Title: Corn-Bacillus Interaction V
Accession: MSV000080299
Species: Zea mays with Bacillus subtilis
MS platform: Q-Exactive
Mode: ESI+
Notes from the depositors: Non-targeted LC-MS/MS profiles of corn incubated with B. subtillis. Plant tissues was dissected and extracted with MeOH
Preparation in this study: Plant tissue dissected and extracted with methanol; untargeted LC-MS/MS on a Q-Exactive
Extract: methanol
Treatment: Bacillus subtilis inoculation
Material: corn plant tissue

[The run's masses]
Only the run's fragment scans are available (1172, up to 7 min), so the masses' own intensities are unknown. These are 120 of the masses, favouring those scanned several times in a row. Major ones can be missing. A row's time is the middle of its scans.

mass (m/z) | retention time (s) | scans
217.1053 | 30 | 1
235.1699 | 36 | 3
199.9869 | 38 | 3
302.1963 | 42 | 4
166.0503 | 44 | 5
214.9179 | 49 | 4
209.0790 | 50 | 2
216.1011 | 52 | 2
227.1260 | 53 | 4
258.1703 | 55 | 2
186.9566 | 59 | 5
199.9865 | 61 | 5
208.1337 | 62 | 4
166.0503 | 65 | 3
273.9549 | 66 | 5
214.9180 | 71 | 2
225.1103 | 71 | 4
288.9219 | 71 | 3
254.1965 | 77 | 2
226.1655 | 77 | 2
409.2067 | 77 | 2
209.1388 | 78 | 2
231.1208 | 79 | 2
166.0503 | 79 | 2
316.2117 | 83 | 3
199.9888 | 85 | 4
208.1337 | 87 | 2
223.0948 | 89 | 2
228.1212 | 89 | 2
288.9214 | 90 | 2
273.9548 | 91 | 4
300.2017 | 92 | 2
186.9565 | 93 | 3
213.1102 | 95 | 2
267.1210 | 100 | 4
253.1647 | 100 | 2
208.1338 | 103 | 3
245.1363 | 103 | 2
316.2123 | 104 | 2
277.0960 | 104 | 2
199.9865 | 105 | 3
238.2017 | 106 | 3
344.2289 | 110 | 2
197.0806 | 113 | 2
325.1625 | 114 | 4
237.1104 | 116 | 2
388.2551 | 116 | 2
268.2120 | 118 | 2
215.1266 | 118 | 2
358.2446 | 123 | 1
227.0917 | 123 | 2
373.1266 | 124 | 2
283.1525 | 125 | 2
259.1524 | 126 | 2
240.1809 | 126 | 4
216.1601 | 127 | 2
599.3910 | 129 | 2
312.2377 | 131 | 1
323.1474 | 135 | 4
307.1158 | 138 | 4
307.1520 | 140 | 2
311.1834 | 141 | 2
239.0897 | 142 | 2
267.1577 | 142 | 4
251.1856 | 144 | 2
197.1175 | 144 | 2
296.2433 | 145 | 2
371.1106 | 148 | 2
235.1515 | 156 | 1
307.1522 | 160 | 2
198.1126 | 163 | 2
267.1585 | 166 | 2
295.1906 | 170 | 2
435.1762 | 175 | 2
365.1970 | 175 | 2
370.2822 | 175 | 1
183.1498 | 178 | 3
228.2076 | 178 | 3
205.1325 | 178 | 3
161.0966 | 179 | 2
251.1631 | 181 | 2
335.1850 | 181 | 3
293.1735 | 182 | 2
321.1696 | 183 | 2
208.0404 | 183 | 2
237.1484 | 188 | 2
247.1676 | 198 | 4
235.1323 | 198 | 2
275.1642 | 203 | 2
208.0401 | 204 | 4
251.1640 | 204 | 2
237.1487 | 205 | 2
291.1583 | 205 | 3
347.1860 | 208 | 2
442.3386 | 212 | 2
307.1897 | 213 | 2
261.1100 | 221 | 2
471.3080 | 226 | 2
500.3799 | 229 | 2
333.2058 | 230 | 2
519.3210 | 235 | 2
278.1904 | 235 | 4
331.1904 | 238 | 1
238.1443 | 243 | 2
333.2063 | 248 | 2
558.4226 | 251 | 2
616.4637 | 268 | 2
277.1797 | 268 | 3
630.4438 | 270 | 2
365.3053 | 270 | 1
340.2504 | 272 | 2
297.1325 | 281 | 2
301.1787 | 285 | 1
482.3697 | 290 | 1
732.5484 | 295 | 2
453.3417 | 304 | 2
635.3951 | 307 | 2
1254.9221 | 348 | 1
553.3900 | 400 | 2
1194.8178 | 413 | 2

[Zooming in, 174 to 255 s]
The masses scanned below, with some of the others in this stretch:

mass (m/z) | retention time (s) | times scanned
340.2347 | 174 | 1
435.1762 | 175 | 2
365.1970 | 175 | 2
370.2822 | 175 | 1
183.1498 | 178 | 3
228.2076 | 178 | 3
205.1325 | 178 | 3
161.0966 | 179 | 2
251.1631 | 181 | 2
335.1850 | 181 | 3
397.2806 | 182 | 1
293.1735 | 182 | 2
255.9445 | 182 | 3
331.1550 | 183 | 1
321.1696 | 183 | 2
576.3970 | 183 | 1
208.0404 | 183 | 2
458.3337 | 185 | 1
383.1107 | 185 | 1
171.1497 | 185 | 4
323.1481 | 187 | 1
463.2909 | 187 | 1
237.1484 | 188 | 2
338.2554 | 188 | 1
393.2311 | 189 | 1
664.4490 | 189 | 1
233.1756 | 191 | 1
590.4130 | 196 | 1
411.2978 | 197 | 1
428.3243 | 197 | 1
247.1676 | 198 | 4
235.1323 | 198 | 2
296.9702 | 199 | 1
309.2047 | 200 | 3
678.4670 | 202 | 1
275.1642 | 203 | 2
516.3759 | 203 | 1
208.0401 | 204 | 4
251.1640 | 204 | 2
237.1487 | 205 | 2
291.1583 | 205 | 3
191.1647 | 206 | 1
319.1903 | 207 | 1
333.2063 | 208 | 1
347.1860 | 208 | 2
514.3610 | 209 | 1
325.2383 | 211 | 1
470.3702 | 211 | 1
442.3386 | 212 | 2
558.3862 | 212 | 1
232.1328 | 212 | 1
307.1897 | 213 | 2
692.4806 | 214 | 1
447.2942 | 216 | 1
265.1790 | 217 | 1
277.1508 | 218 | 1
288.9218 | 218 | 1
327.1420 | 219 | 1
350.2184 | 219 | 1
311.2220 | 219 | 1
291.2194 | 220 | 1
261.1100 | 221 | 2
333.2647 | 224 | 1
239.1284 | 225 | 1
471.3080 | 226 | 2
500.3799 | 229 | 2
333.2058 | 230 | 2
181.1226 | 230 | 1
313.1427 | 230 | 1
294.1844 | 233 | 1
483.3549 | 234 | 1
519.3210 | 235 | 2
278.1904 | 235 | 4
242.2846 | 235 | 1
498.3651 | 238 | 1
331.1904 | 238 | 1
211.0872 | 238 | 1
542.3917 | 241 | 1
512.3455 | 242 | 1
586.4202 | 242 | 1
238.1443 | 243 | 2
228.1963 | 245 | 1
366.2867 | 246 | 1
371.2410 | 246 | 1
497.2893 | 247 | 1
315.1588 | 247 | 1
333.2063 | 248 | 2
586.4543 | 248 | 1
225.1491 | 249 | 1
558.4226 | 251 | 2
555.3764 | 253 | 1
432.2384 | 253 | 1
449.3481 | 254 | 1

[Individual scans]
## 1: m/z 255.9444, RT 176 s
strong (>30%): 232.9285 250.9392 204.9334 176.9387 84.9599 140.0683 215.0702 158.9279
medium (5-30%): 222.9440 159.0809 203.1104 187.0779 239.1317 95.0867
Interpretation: Likely inorganic or metal-containing ion.

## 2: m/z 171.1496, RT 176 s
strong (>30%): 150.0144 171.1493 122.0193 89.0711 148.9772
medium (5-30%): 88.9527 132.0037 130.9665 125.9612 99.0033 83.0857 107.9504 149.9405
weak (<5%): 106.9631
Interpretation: Best ion formula, uncertain: C9H19N2O+. The call may need more than this one scan. Much of the strong signal is not assigned to this ion.

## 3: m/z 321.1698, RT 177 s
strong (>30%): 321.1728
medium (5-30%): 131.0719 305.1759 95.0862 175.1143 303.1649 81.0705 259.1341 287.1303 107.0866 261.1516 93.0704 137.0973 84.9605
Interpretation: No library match. No confident formula. Fragments with one fitting formula: 95.0862 C7H11+, 93.0704 C7H9+, 81.0705 C6H9+.

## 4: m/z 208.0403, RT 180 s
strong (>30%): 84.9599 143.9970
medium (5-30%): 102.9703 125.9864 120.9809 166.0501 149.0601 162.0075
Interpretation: Reads as calcium adduct ion (CaC7H10N3O2+).

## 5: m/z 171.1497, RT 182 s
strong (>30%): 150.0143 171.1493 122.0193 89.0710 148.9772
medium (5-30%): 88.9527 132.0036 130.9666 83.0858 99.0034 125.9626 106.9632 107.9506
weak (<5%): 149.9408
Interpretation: Best ion formula, uncertain: C9H19N2O+. The call may need more than this one scan. Much of the strong signal is not assigned to this ion.

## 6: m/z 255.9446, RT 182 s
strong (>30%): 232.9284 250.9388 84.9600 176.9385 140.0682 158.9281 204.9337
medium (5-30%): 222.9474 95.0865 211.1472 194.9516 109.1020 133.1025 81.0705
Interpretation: Likely inorganic or metal-containing ion.

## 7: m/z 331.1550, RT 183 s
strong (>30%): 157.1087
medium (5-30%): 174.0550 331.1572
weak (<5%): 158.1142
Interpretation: Best ion formula, uncertain: C19H23O5+. This scan alone may not settle the call. Much of the strong signal is not assigned to this ion.

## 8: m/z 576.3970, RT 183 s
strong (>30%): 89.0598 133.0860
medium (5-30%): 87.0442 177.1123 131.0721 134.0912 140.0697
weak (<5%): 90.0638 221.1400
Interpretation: Best ion formula, uncertain: C26H58NO12+.
Assigned peaks: 87.0442: C4H7O2+; 89.0598: C4H9O2+; 133.0860: C6H13O3+; 177.1123: C8H17O4+

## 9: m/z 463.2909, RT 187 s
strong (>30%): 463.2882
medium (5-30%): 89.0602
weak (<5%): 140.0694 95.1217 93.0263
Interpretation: Best ion formula, uncertain: C21H44NaO9+. This ion alone may not settle the call.

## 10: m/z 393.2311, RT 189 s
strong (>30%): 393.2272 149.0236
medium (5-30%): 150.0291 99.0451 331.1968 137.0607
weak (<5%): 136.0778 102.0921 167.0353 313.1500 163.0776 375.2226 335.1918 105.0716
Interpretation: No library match. No confident formula. Fragments with one fitting formula: 102.0921 C5H12NO+.

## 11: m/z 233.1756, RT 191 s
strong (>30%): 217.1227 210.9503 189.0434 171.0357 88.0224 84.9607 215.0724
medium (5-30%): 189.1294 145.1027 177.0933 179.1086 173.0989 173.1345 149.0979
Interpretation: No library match. No confident formula.

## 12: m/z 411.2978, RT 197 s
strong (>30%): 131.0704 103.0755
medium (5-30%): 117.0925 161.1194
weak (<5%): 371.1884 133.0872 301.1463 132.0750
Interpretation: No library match. No confident formula. Fragments with one fitting formula: 131.0704 C6H11O3+, 103.0755 C5H11O2+.

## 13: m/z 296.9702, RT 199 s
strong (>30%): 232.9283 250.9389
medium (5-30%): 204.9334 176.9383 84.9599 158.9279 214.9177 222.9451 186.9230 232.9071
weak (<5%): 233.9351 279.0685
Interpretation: Likely inorganic or metal-containing ion.

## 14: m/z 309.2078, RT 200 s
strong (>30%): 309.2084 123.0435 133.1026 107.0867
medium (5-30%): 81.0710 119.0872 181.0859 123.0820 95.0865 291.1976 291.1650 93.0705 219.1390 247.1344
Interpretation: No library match. No confident formula. Neutral losses: H2O to 291.1976. Fragments with one fitting formula: 93.0705 C7H9+.

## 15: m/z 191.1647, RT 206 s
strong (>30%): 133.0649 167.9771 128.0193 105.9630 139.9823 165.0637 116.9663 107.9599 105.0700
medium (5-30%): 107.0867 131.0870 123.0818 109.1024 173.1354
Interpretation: Best ion formula, uncertain: C10H23O3+. The call may need more than this one scan. Much of the strong signal is not assigned to this ion.

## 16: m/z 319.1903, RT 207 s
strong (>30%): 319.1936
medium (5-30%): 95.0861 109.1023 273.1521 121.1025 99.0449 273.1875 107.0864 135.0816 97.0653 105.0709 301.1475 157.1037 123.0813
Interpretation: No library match. No confident formula. Fragments with one fitting formula: 123.0813 C8H11O+, 107.0864 C8H11+, 99.0449 C5H7O2+, 97.0653 C6H9O+, 95.0861 C7H11+.

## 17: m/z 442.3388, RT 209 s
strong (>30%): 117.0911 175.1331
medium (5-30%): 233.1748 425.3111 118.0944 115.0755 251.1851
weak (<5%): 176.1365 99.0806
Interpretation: Likely PPG (7), CC(O)COC(C)COC(C)COC(C)COC(C)COC(C)COC(C)CO (C21H44O8, [M+NH4]+). Likely class: Organooxygen compounds.
Assigned peaks: 99.0806: C6H11O+; 115.0755: C6H11O2+; 117.0911: C6H13O2+; 175.1331: C9H19O3+; 233.1748: C12H25O4+; 251.1851: C12H27O5+; 425.3111: C21H45O8+ (NH3 lost)
Candidates for C21H44O8 [M+NH4]+, with the chance of each: PPG (7), CC(O)COC(C)COC(C)COC(C)COC(C)COC(C)COC(C)CO 0.76; CC(O)COCC(C)OCC(C)OCC(C)OCC(C)OCC(C)OCC(C)O 0.04; something else 0.20

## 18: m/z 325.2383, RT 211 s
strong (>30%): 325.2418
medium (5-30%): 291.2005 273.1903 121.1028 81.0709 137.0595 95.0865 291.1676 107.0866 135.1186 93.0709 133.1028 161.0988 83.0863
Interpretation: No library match. No confident formula. Fragments with one fitting formula: 83.0863 C6H11+.

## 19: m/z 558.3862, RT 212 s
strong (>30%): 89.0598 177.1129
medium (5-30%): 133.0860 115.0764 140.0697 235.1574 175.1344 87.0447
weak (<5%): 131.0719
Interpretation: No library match. No confident formula. Fragments with one fitting formula: 133.0860 C6H13O3+, 89.0598 C4H9O2+, 87.0447 C4H7O2+.

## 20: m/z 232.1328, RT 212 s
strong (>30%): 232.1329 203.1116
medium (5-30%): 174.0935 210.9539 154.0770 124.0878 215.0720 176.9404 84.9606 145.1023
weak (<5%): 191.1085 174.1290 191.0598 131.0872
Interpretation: Best ion formula, uncertain: C14H18NO2+. This scan alone may not settle the call.

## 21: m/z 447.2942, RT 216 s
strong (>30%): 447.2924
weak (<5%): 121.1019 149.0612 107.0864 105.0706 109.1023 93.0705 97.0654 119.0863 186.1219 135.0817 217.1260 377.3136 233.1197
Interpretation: Elutes with scan 17, and the two masses fit one molecule, C21H44O8, as [M+NH4]+ there and [M+Na]+ here. The ion is then C21H44NaO8+.

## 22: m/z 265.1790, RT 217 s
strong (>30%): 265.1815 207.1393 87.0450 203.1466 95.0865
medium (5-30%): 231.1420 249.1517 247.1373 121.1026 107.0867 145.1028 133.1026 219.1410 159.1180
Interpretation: Best ion formula, uncertain: C16H25O3+. This scan alone may not settle the call.

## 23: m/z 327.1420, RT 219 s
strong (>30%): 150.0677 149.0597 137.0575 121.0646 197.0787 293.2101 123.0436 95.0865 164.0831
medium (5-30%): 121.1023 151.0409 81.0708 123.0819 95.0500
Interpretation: C14H24NaO7+; most likely C14H24O7 as [M+Na]+. No structure assigned. This scan alone may not settle the call.
Assigned peaks: 81.0708: C6H9+; 95.0500: C6H7O+; 95.0865: C7H11+; 121.0646: C8H9O+; 123.0436: C7H7O2+; 137.0575: C6H10NaO2+; 149.0597: C9H9O2+; 150.0677: C9H10O2+•; 164.0831: C10H12O2+•; 197.0787: C8H14NaO4+

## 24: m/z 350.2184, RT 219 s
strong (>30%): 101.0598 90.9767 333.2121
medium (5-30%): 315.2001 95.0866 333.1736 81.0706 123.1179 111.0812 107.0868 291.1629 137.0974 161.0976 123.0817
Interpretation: Best ion formula, uncertain: C16H32NO7+. The call may need more than this one scan.

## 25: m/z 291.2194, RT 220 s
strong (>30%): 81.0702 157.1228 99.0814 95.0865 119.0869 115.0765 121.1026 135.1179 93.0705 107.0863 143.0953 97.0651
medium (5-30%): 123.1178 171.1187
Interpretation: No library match. No confident formula. Fragments with one fitting formula: 81.0702 C6H9+.

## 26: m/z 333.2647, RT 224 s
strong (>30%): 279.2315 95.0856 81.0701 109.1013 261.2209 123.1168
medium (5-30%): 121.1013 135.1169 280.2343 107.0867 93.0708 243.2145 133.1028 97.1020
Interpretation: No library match. Candidate ion formulas, none certain: C18H37O5+ 0.64. The first would be C18H36O5 as [M+H]+. Assuming C18H37O5+: assigned product ions: 279.2315 C18H31O2+, 261.2209 C18H29O+, 135.1169 C10H15+, 123.1168 C9H15+, 121.1013 C9H13+, 109.1013 C8H13+, 97.1020 C7H13+, 95.0856 C7H11+, 93.0708 C7H9+, 81.0701 C6H9+. Neutral losses: 3 H2O to 279.2315.

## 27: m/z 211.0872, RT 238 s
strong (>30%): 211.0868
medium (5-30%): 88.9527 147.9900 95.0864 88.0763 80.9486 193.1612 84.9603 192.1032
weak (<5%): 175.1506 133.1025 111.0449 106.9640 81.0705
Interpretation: Best ion formula, uncertain: C13H11N2O+. The call may need more than this one scan.

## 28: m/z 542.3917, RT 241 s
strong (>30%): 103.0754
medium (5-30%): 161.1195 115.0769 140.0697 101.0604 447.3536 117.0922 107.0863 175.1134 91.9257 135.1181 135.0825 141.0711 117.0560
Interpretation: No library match. No confident formula. Fragments with one fitting formula: 107.0863 C8H11+, 103.0754 C5H11O2+, 101.0604 C5H9O2+.

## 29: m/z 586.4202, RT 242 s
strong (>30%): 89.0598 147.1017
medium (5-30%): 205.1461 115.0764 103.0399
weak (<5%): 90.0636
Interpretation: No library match. Candidate ion formulas, none certain: C32H57N3NaO5+ 0.12. Fragments with one fitting formula: 147.1017 C7H15O3+, 89.0598 C4H9O2+.

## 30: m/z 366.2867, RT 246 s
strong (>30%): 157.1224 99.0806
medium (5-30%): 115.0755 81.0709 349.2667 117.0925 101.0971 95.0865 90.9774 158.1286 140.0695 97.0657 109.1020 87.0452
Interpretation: [M+NH4]+ of C18H36O6; best candidate, uncertain: C=CCOCC(C)OCC(C)OCC(C)OCC(C)OCC(C)O.
Assigned peaks: 81.0709: C6H9+; 95.0865: C7H11+; 97.0657: C6H9O+; 99.0806: C6H11O+; 101.0971: C6H13O+; 109.1020: C8H13+; 115.0755: C6H11O2+; 157.1224: C9H17O2+
Candidates for C18H36O6 [M+NH4]+, with the chance of each: C=CCOCC(C)OCC(C)OCC(C)OCC(C)OCC(C)O 0.50; something else 0.50

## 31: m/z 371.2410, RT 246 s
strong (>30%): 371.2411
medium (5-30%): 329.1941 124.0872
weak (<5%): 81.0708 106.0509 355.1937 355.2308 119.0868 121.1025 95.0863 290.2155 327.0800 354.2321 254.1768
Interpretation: Appears at about the same time as scan 30, and the two masses fit one molecule, C18H36O6, as [M+NH4]+ there and [M+Na]+ here. So this ion is probably C18H36NaO6+.

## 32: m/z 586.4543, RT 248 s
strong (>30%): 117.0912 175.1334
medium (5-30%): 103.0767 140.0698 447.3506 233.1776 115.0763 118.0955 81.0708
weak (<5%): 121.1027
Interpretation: C29H64NO10+; most likely C29H60O10 as [M+NH4]+. No structure assigned. Likely class: Organooxygen compounds. This scan alone may not settle the call.
Assigned peaks: 81.0708: C6H9+; 115.0763: C6H11O2+; 117.0912: C6H13O2+; 175.1334: C9H19O3+
Candidates for C29H60O10 [M+NH4]+, with the chance of each: CCOCC(C)OCC(C)OCC(C)OCC(C)OCC(C)OCC(C)OCC(C)OCC(C)OCC(C)O 0.28; CCOC(C)COC(C)COC(C)COC(C)COC(C)COC(C)COC(C)COC(C)COC(C)CO 0.22; something else 0.50

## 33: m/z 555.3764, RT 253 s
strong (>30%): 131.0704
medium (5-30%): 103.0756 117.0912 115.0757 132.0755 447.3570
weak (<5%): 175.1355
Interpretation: C27H55O11+; most likely C27H54O11 as [M+H]+. No structure assigned.
Assigned peaks: 103.0756: C5H11O2+; 115.0757: C6H11O2+; 117.0912: C6H13O2+; 131.0704: C6H11O3+
Candidates for C27H54O11 [M+H]+, with the chance of each: CC(O)COC(C)COC(C)COC(C)COC(C)COC(C)COC(C)COC(C)COC(C)C(=O)O (in silico) 0.14; CC(O)COC(C)COC(C)COC(C)C(=O)OC(C)COC(C)COC(C)COC(C)COC(C)CO 0.08; CC(O)COC(C)COC(C)COC(C)COC(C)COC(C)COC(C)COC(C)COCCC(=O)O 0.07; something else 0.71

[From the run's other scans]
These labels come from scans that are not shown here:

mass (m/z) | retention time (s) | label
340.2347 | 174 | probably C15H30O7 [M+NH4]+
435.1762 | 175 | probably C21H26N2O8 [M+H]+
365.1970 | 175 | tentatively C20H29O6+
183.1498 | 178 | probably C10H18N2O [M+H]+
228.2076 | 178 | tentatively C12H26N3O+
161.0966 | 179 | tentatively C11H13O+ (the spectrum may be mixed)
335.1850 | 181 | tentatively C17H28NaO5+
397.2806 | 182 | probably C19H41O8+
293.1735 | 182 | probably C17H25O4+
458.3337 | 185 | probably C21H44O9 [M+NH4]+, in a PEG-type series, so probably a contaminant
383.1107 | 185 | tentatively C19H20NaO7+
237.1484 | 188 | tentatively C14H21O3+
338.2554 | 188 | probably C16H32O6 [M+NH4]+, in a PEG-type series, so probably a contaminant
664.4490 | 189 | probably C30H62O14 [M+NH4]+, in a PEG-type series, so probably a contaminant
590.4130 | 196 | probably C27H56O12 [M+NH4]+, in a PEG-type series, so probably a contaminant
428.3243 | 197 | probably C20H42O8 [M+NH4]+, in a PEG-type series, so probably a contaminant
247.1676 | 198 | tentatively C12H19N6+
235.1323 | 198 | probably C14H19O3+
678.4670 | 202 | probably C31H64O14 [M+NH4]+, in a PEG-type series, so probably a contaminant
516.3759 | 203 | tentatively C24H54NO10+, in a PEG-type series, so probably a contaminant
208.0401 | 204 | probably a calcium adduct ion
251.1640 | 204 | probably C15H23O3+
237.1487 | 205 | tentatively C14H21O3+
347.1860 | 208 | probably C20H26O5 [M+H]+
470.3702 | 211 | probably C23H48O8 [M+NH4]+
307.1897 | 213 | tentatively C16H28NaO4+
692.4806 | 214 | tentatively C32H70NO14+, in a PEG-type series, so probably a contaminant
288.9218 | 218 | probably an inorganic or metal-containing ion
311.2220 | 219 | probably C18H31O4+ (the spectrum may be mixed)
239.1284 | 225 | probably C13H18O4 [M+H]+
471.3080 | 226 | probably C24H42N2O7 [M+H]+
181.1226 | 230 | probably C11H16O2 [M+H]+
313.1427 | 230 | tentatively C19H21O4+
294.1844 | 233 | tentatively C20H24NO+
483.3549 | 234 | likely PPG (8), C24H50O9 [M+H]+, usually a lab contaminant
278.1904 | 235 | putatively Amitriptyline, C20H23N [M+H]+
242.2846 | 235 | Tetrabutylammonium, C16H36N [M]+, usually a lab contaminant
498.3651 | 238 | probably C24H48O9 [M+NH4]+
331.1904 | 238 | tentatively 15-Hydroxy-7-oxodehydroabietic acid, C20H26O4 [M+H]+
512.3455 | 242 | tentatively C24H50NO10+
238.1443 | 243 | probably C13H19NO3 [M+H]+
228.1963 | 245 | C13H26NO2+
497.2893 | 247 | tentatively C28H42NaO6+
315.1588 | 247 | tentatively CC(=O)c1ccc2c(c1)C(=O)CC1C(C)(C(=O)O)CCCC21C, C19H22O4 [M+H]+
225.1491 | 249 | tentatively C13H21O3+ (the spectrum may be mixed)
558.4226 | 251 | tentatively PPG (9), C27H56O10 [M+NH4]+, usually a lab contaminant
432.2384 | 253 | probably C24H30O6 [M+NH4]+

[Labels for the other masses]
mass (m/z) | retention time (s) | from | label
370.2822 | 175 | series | likely an ethoxylated polymer, one of a series 44.026 Da apart in neutral mass
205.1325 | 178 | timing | probably [M+Na]+ of the molecule that gives 183.1498 (C10H18N2O)
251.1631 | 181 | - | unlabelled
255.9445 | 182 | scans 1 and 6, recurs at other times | probably an inorganic or metal-containing ion (perhaps background, or a peak's tail)
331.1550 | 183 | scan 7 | tentatively C19H23O5+ (the spectrum may be mixed)
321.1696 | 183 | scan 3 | unlabelled
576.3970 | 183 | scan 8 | tentatively C26H58NO12+, in a PEG-type series, so probably a contaminant
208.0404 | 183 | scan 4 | probably a calcium adduct ion
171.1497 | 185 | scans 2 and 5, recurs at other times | tentatively C9H19N2O+ (the spectrum may be mixed) (perhaps background, or a peak's tail)
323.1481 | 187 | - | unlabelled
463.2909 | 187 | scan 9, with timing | probably [M+Na]+ of the molecule that gives 458.3337 (C21H44O9), in a PEG-type series, so probably a contaminant
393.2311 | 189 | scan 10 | unlabelled
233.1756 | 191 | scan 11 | unlabelled
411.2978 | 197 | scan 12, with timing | probably [M+H]+ of the molecule that gives 428.3243 (C20H42O8), in a PEG-type series, so probably a contaminant
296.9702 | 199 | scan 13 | probably an inorganic or metal-containing ion
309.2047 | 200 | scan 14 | unlabelled
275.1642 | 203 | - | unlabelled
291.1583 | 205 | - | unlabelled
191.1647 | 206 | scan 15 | tentatively C10H23O3+ (the spectrum may be mixed)
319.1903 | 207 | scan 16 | unlabelled
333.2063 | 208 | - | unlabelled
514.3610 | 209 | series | likely an ethoxylated polymer, one of a series 44.026 Da apart in neutral mass
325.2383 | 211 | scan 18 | unlabelled
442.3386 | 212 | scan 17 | likely PPG (7), C21H44O8 [M+NH4]+, usually a lab contaminant
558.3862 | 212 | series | likely an ethoxylated polymer, one of a series 44.026 Da apart in neutral mass
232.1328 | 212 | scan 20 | tentatively C14H18NO2+
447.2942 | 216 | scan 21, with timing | probably [M+Na]+ of the molecule that gives 442.3386 (likely PPG (7)), usually a lab contaminant
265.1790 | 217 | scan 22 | tentatively C16H25O3+
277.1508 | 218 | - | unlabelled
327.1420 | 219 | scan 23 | probably C14H24O7 [M+Na]+
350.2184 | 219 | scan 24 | tentatively C16H32NO7+
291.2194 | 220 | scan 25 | unlabelled
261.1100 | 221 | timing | probably [M+Na]+ of the molecule that gives 239.1284 (C13H18O4)
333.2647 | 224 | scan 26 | unlabelled
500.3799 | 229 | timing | probably [M+NH4]+ of the molecule that gives 483.3549 (likely PPG (8)), usually a lab contaminant
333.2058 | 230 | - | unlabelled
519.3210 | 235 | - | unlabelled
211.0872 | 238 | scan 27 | tentatively C13H11N2O+
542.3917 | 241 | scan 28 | unlabelled
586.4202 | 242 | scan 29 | unlabelled
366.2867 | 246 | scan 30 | tentatively C=CCOCC(C)OCC(C)OCC(C)OCC(C)OCC(C)O, C18H36O6 [M+NH4]+, usually a lab contaminant
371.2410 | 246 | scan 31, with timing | probably [M+Na]+ of the molecule that gives 366.2867 (tentatively C=CCOCC(C)OCC(C)OCC(C)OCC(C)OCC(C)O), usually a lab contaminant
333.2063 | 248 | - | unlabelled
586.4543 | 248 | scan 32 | probably C29H60O10 [M+NH4]+
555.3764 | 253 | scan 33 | probably C27H54O11 [M+H]+
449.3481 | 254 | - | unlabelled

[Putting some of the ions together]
- At 178 s, 2 masses probably come from one molecule, C10H18N2O: 183.1498 [M+H]+ and 205.1325 [M+Na]+.
- At 185 s, 2 masses probably come from one molecule, C21H44O9, in a PEG-type series, so probably a contaminant: 458.3337 [M+NH4]+ and 463.2909 [M+Na]+.
- At 197 s, 2 masses probably come from one molecule, C20H42O8, in a PEG-type series, so probably a contaminant: 428.3243 [M+NH4]+ and 411.2978 [M+H]+.
- At 212 s, 2 masses probably come from one molecule, likely PPG (7) (C21H44O8), usually a lab contaminant: 442.3386 [M+NH4]+ and 447.2942 [M+Na]+.
- At 225 s, 2 masses probably come from one molecule, C13H18O4: 239.1284 [M+H]+ and 261.1100 [M+Na]+.
- At 234 s, 2 masses probably come from one molecule, likely PPG (8) (C24H50O9), usually a lab contaminant: 483.3549 [M+H]+ and 500.3799 [M+NH4]+.
- At 246 s, 2 masses probably come from one molecule, tentatively C=CCOCC(C)OCC(C)OCC(C)OCC(C)OCC(C)O (C18H36O6), usually a lab contaminant: 366.2867 [M+NH4]+ and 371.2410 [M+Na]+.